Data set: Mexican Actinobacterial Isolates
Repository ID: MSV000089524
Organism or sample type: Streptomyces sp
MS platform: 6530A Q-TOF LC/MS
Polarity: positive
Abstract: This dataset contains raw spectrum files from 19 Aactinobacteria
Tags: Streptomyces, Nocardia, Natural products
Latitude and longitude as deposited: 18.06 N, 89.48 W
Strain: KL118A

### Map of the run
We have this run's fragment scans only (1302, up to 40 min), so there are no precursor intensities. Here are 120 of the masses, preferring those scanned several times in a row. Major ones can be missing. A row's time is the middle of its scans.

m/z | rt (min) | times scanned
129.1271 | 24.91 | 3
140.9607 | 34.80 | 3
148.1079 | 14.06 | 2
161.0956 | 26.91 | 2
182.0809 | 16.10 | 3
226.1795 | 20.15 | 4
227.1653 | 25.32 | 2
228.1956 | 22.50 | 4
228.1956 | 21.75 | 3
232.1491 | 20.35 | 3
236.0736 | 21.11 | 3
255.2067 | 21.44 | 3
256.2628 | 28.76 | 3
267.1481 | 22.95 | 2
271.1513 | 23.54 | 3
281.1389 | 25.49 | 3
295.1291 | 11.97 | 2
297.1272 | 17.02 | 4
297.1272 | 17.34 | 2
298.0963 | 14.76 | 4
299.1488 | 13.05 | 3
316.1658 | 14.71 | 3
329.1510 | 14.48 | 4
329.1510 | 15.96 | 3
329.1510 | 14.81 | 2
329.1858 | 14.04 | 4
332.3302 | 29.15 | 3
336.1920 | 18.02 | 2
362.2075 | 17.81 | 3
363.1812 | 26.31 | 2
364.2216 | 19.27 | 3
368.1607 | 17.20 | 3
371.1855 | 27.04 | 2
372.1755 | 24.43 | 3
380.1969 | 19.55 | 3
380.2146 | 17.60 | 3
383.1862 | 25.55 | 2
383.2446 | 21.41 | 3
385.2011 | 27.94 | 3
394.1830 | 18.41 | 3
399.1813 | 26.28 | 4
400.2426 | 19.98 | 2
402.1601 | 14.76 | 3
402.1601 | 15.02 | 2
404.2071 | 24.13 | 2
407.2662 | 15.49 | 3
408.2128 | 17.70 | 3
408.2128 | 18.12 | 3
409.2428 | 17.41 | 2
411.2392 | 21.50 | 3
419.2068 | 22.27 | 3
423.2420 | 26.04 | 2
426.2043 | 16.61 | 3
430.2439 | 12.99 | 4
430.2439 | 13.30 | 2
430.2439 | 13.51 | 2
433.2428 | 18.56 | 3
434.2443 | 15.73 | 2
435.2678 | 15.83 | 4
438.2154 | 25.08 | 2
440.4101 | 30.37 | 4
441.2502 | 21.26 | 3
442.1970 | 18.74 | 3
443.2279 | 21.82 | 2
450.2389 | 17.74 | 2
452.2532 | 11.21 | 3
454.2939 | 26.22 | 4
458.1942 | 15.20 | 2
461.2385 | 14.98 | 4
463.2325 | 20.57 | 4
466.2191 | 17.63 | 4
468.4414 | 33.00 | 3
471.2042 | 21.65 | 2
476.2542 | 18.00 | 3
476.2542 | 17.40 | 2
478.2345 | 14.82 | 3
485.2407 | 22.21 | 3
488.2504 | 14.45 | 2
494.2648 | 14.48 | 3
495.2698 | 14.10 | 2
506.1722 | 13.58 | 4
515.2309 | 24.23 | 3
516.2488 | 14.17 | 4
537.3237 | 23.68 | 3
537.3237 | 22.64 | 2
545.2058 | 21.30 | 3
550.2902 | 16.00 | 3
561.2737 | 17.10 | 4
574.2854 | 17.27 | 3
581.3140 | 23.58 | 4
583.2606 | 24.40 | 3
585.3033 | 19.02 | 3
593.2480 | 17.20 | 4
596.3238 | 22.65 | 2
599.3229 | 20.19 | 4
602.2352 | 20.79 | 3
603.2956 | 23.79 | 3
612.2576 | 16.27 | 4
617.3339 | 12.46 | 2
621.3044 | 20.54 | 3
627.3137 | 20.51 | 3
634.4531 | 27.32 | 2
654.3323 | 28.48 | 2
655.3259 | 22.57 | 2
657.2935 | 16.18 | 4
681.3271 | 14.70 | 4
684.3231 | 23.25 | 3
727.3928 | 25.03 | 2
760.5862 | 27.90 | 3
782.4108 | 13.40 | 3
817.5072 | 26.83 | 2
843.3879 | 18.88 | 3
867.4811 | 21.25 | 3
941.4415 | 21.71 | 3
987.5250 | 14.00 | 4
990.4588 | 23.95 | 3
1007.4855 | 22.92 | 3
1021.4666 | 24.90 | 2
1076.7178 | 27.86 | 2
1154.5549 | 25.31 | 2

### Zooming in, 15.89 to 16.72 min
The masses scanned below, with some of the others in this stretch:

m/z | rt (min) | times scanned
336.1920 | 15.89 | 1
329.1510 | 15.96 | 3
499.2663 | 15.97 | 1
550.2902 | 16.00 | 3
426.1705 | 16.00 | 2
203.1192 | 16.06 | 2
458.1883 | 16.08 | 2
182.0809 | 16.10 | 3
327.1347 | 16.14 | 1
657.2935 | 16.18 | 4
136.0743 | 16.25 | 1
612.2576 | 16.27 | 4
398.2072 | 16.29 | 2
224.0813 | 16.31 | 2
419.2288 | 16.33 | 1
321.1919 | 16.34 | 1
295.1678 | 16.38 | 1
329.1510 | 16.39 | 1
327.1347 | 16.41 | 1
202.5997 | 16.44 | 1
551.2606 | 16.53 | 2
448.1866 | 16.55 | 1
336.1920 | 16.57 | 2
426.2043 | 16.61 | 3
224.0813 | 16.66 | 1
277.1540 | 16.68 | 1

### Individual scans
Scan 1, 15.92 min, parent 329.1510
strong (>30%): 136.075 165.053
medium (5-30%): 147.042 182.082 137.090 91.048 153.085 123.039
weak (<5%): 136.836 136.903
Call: Ion C18H21N2O4+, likely [M+H]+ of C18H20N2O4; structure open.
Assigned peaks:
- 91.048 = C2H7N2O2+
- 123.039 = C2H7N2O4+
- 136.075 = C8H10NO+ (loss of C10H11NO3)
- 137.090 = C4H13N2O3+ (loss of C14H8O)
- 147.042 = C9H7O2+ (loss of C9H14N2O2)
- 153.085 = C4H13N2O4+ (loss of C14H8)
- 165.053 = C9H9O3+ (loss of C9H12N2O)

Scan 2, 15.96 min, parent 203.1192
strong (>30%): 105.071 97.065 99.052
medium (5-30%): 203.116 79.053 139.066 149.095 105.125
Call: Tentative composition C12H15N2O+.
Structure candidates for C12H14N2O [M+H]+, most likely first:
- 5-methyl-2-(2-phenylethyl)-4H-pyrazol-3-one, CC1=NN(CCc2ccccc2)C(=O)C1, p=0.14
- none of these, p=0.86
Assigned peaks:
- 79.053 = C6H7+ (loss of C6H8N2O)
- 97.065 = C6H9O+ (loss of C6H6N2)
- 105.071 = C8H9+ (loss of C4H6N2O)
- 149.095 = C10H13O+ (loss of C2H2N2)
- 203.116 = C12H15N2O+ precursor

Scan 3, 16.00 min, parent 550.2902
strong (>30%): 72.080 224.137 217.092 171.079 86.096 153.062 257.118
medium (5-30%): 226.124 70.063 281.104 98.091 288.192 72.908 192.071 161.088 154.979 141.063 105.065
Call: Low-mass fragments fit 86.096 C5H12N+, 72.080 C4H10N+, 70.063 C4H8N+. Commonly read as 86.096 (leucine or isoleucine immonium), 70.063 (proline immonium), though other structures fit.

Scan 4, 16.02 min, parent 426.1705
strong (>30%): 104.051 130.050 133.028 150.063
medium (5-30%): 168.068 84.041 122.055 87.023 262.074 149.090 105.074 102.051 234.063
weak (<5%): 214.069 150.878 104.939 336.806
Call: Candidate ion formulas, none certain: C19H28N3O6S+ 0.14. Low-mass fragments fit 149.090 C5H13N2O3+.

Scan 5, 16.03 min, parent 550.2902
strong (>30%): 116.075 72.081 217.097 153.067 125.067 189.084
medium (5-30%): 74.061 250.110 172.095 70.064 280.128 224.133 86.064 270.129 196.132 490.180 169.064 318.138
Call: Low-mass fragments fit 74.061 C3H8NO+, 72.081 C4H10N+, 70.064 C4H8N+. Commonly read as 70.064 (proline immonium), though other structures fit.

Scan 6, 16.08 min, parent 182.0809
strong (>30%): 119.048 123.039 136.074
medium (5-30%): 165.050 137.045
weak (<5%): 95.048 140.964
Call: C9H11NO3, seen as [M+H]+; assigned to Tyrosine, NC(Cc1ccc(O)cc1)C(=O)O. Likely class: Carboxylic acids and derivatives.
Structure candidates for C9H11NO3 [M+H]+, most likely first:
- Tyrosine, NC(Cc1ccc(O)cc1)C(=O)O, p=0.91
- none of these, p=0.09
Assigned peaks:
- 95.048 = C6H7O+ (loss of C3H5NO2)
- 119.048 = C8H7O+ (loss of CH5NO2)
- 136.074 = C8H10NO+ tyrosine immonium

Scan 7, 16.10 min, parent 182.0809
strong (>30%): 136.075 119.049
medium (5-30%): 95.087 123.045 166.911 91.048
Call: Composition C9H12NO3+; not identified further.
Assigned peaks:
- 119.049 = C8H7O+ (loss of CH5NO2)
- 123.045 = C7H7O2+ (loss of C2H5NO)
- 136.075 = C8H10NO+ (loss of CH2O2)

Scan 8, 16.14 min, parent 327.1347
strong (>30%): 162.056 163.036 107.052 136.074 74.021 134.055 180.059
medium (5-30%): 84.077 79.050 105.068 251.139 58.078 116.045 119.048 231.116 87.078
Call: Ion C18H19N2O4+, likely [M+H]+ of C18H18N2O4; structure open.

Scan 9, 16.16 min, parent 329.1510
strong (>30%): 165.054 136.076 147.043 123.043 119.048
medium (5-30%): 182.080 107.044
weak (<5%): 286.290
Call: Ion C18H21N2O4+, likely [M+H]+ of C18H20N2O4; structure open.
Assigned peaks:
- 107.044 = C2H7N2O3+
- 119.048 = C8H7O+
- 123.043 = C7H7O2+
- 136.076 = C8H10NO+ (loss of C10H11NO3)
- 147.043 = C9H7O2+ (loss of C9H14N2O2)
- 165.054 = C9H9O3+ (loss of C9H12N2O)
- 182.080 = C9H12NO3+ (loss of C9H9NO)

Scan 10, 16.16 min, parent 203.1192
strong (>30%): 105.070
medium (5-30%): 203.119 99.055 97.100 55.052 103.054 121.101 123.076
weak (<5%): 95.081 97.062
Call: Tentative composition C12H15N2O+.
Structure candidates for C12H14N2O [M+H]+, most likely first:
- 3-cyano-N-(1-phenylethyl)propanamide, CC(NC(=O)CCC#N)c1ccccc1, p=0.11
- none of these, p=0.89
Assigned peaks:
- 55.052 = C4H7+ (loss of C8H8N2O)
- 99.055 = C4H7N2O+ (loss of C8H8)
- 103.054 = C8H7+ (loss of C4H8N2O)
- 105.070 = C8H9+ (loss of C4H6N2O)
- 121.101 = C9H13+ (loss of C3H2N2O)
- 203.119 = C12H15N2O+ precursor

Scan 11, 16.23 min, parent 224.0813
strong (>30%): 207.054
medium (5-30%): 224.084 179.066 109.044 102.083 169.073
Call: [M+H]+ of C13H9N3O; best candidate, uncertain: phenazine-1-carboxamide, NC(=O)c1cccc2nc3ccccc3nc12.
Structure candidates for C13H9N3O [M+H]+, most likely first:
- phenazine-1-carboxamide, NC(=O)c1cccc2nc3ccccc3nc12, p=0.69
- none of these, p=0.31
Assigned peaks:
- 207.054 = C13H7N2O+ (loss of NH3)

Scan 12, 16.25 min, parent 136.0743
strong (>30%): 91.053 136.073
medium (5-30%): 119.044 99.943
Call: Tentative composition C8H10NO+. This scan alone may not settle the call.
Assigned peaks:
- 91.053 = C7H7+ (loss of CH3NO)
- 136.073 = C8H10NO+ precursor

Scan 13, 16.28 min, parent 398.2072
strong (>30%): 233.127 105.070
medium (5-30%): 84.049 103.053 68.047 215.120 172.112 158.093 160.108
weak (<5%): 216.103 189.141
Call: Tentative composition C22H28N3O4+.
Assigned peaks:
- 103.053 = C8H7+
- 105.070 = C8H9+
- 160.108 = C6H14N3O2+
- 172.112 = C12H14N+
- 233.127 = C13H17N2O2+ (loss of C9H11NO2)

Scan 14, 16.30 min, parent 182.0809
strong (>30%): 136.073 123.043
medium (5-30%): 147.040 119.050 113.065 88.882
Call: C9H11NO3, seen as [M+H]+; assigned to Tyrosine, NC(Cc1ccc(O)cc1)C(=O)O.
Structure candidates for C9H11NO3 [M+H]+, most likely first:
- Tyrosine, NC(Cc1ccc(O)cc1)C(=O)O, p=0.93
- none of these, p=0.07
Assigned peaks:
- 119.050 = C8H7O+ (loss of CH5NO2)
- 123.043 = C7H7O2+ (loss of C2H5NO)
- 136.073 = C8H10NO+ tyrosine immonium

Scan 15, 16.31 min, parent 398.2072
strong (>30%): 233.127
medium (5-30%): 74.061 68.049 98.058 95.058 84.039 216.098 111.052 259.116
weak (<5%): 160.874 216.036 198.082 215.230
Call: Tentative composition C22H28N3O4+. This scan alone may not settle the call.
Assigned peaks:
- 68.049 = C4H6N+
- 74.061 = C3H8NO+
- 95.058 = C5H7N2+
- 98.058 = C5H8NO+
- 216.098 = C8H14N3O4+ (loss of C14H14)
- 233.127 = C13H17N2O2+ (loss of C9H11NO2)

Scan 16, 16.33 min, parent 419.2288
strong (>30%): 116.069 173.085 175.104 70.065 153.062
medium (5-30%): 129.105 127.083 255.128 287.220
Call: Low-mass fragments fit 116.069 C5H10NO2+, 70.065 C4H8N+. Commonly read as 70.065 (proline immonium), though other structures fit.

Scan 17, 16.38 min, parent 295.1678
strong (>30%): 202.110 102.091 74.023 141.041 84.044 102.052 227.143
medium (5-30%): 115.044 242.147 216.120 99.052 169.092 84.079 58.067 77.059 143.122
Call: Low-mass fragments fit 102.052 C4H8NO2+, 84.079 C5H10N+, 77.059 C3H9O2+, 74.023 C2H4NO2+.

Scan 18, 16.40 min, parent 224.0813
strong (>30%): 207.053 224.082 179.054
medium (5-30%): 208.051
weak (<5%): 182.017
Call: C13H9N3O, seen as [M+H]+; assigned to phenazine-1-carboxamide, NC(=O)c1cccc2nc3ccccc3nc12.
Structure candidates for C13H9N3O [M+H]+, most likely first:
- phenazine-1-carboxamide, NC(=O)c1cccc2nc3ccccc3nc12, p=0.98
- none of these, p=0.02
Assigned peaks:
- 207.053 = C13H7N2O+ (loss of NH3)
- 224.082 = C13H10N3O+ precursor

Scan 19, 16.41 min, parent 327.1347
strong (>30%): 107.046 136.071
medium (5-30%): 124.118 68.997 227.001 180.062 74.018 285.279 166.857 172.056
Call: Tentative composition C18H19N2O4+.

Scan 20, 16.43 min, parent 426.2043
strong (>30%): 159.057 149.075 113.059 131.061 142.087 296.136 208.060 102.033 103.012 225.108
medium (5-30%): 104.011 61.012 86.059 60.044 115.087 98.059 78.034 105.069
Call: Low-mass fragments fit 142.087 C7H12NO2+, 115.087 C5H11N2O+, 86.059 C4H8NO+, 60.044 C2H6NO+.

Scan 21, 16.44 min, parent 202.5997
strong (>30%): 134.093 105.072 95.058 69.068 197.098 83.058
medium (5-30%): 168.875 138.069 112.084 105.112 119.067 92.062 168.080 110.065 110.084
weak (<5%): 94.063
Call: Unknown.

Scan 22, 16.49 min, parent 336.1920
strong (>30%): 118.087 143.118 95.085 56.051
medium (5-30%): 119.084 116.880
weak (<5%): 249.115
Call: Ion C17H26N3O4+, likely [M+H]+ of C17H25N3O4; structure open. This scan alone may not settle the call.
Structure candidates for C17H25N3O4 [M+H]+, most likely first:
- Val-Ala-Phe, CC(NC(=O)C(N)C(C)C)C(=O)NC(Cc1ccccc1)C(=O)O, p=0.09
- Ala-Val-Phe, CC(N)C(=O)NC(C(=O)NC(Cc1ccccc1)C(=O)O)C(C)C, p=0.03
- none of these, p=0.88
Assigned peaks:
- 95.085 = C7H11+
- 118.087 = C5H12NO2+
- 119.084 = C9H11+
- 143.118 = C7H15N2O+ (loss of C10H11NO3)

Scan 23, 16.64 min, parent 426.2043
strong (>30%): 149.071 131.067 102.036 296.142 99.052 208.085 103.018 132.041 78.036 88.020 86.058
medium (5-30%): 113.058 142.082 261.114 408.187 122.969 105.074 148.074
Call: Neutral losses: H2O to 408.187. Low-mass fragments fit 86.058 C4H8NO+.

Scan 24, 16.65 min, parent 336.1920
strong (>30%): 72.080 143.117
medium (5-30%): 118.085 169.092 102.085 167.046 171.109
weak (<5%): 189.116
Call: Ion C17H26N3O4+, likely [M+H]+ of C17H25N3O4; structure open.
Structure candidates for C17H25N3O4 [M+H]+, most likely first:
- Val-Ala-Phe, CC(NC(=O)C(N)C(C)C)C(=O)NC(Cc1ccccc1)C(=O)O, p=0.13
- Ala-Val-Phe, CC(N)C(=O)NC(C(=O)NC(Cc1ccccc1)C(=O)O)C(C)C, p=0.04
- none of these, p=0.83
Assigned peaks:
- 72.080 = C4H10N+
- 118.085 = C5H12NO2+
- 143.117 = C7H15N2O+ (loss of C10H11NO3)

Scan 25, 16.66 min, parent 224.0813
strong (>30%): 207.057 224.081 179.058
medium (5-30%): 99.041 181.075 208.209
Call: [M+H]+ of C13H9N3O; best candidate, uncertain: phenazine-1-carboxamide, NC(=O)c1cccc2nc3ccccc3nc12.

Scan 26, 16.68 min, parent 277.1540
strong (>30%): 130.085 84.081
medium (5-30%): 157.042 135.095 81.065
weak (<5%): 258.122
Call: Candidate ion formulas, none certain: C15H21N2O3+ 0.41. Low-mass fragments fit 84.081 C5H10N+. Commonly read as 84.081 (lysine or pipecolate immonium), though other structures fit.

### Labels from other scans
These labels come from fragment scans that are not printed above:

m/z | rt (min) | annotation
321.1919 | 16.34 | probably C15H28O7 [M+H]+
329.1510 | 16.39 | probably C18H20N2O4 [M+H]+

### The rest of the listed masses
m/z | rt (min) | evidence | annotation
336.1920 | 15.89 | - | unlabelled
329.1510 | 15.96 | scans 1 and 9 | probably C18H20N2O4 [M+H]+
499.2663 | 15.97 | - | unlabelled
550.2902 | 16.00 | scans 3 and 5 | unlabelled
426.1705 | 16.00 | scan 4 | unlabelled
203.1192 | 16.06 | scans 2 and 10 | tentatively C12H15N2O+
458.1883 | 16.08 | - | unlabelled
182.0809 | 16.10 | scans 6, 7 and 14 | Tyrosine, C9H11NO3 [M+H]+
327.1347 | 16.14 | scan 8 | probably C18H18N2O4 [M+H]+
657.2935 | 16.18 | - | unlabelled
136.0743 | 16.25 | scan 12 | tentatively C8H10NO+
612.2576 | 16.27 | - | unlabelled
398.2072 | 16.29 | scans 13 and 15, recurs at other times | tentatively C22H28N3O4+ (perhaps background, or a peak's tail)
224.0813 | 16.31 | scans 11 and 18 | phenazine-1-carboxamide, C13H9N3O [M+H]+
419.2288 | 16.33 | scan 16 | unlabelled
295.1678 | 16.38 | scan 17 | unlabelled
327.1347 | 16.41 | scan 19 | tentatively C18H19N2O4+
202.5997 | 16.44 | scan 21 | unlabelled
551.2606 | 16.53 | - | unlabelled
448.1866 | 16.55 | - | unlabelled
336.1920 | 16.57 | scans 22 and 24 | probably C17H25N3O4 [M+H]+
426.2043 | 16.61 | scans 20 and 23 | unlabelled
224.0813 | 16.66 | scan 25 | tentatively phenazine-1-carboxamide, C13H9N3O [M+H]+
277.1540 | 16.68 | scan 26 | unlabelled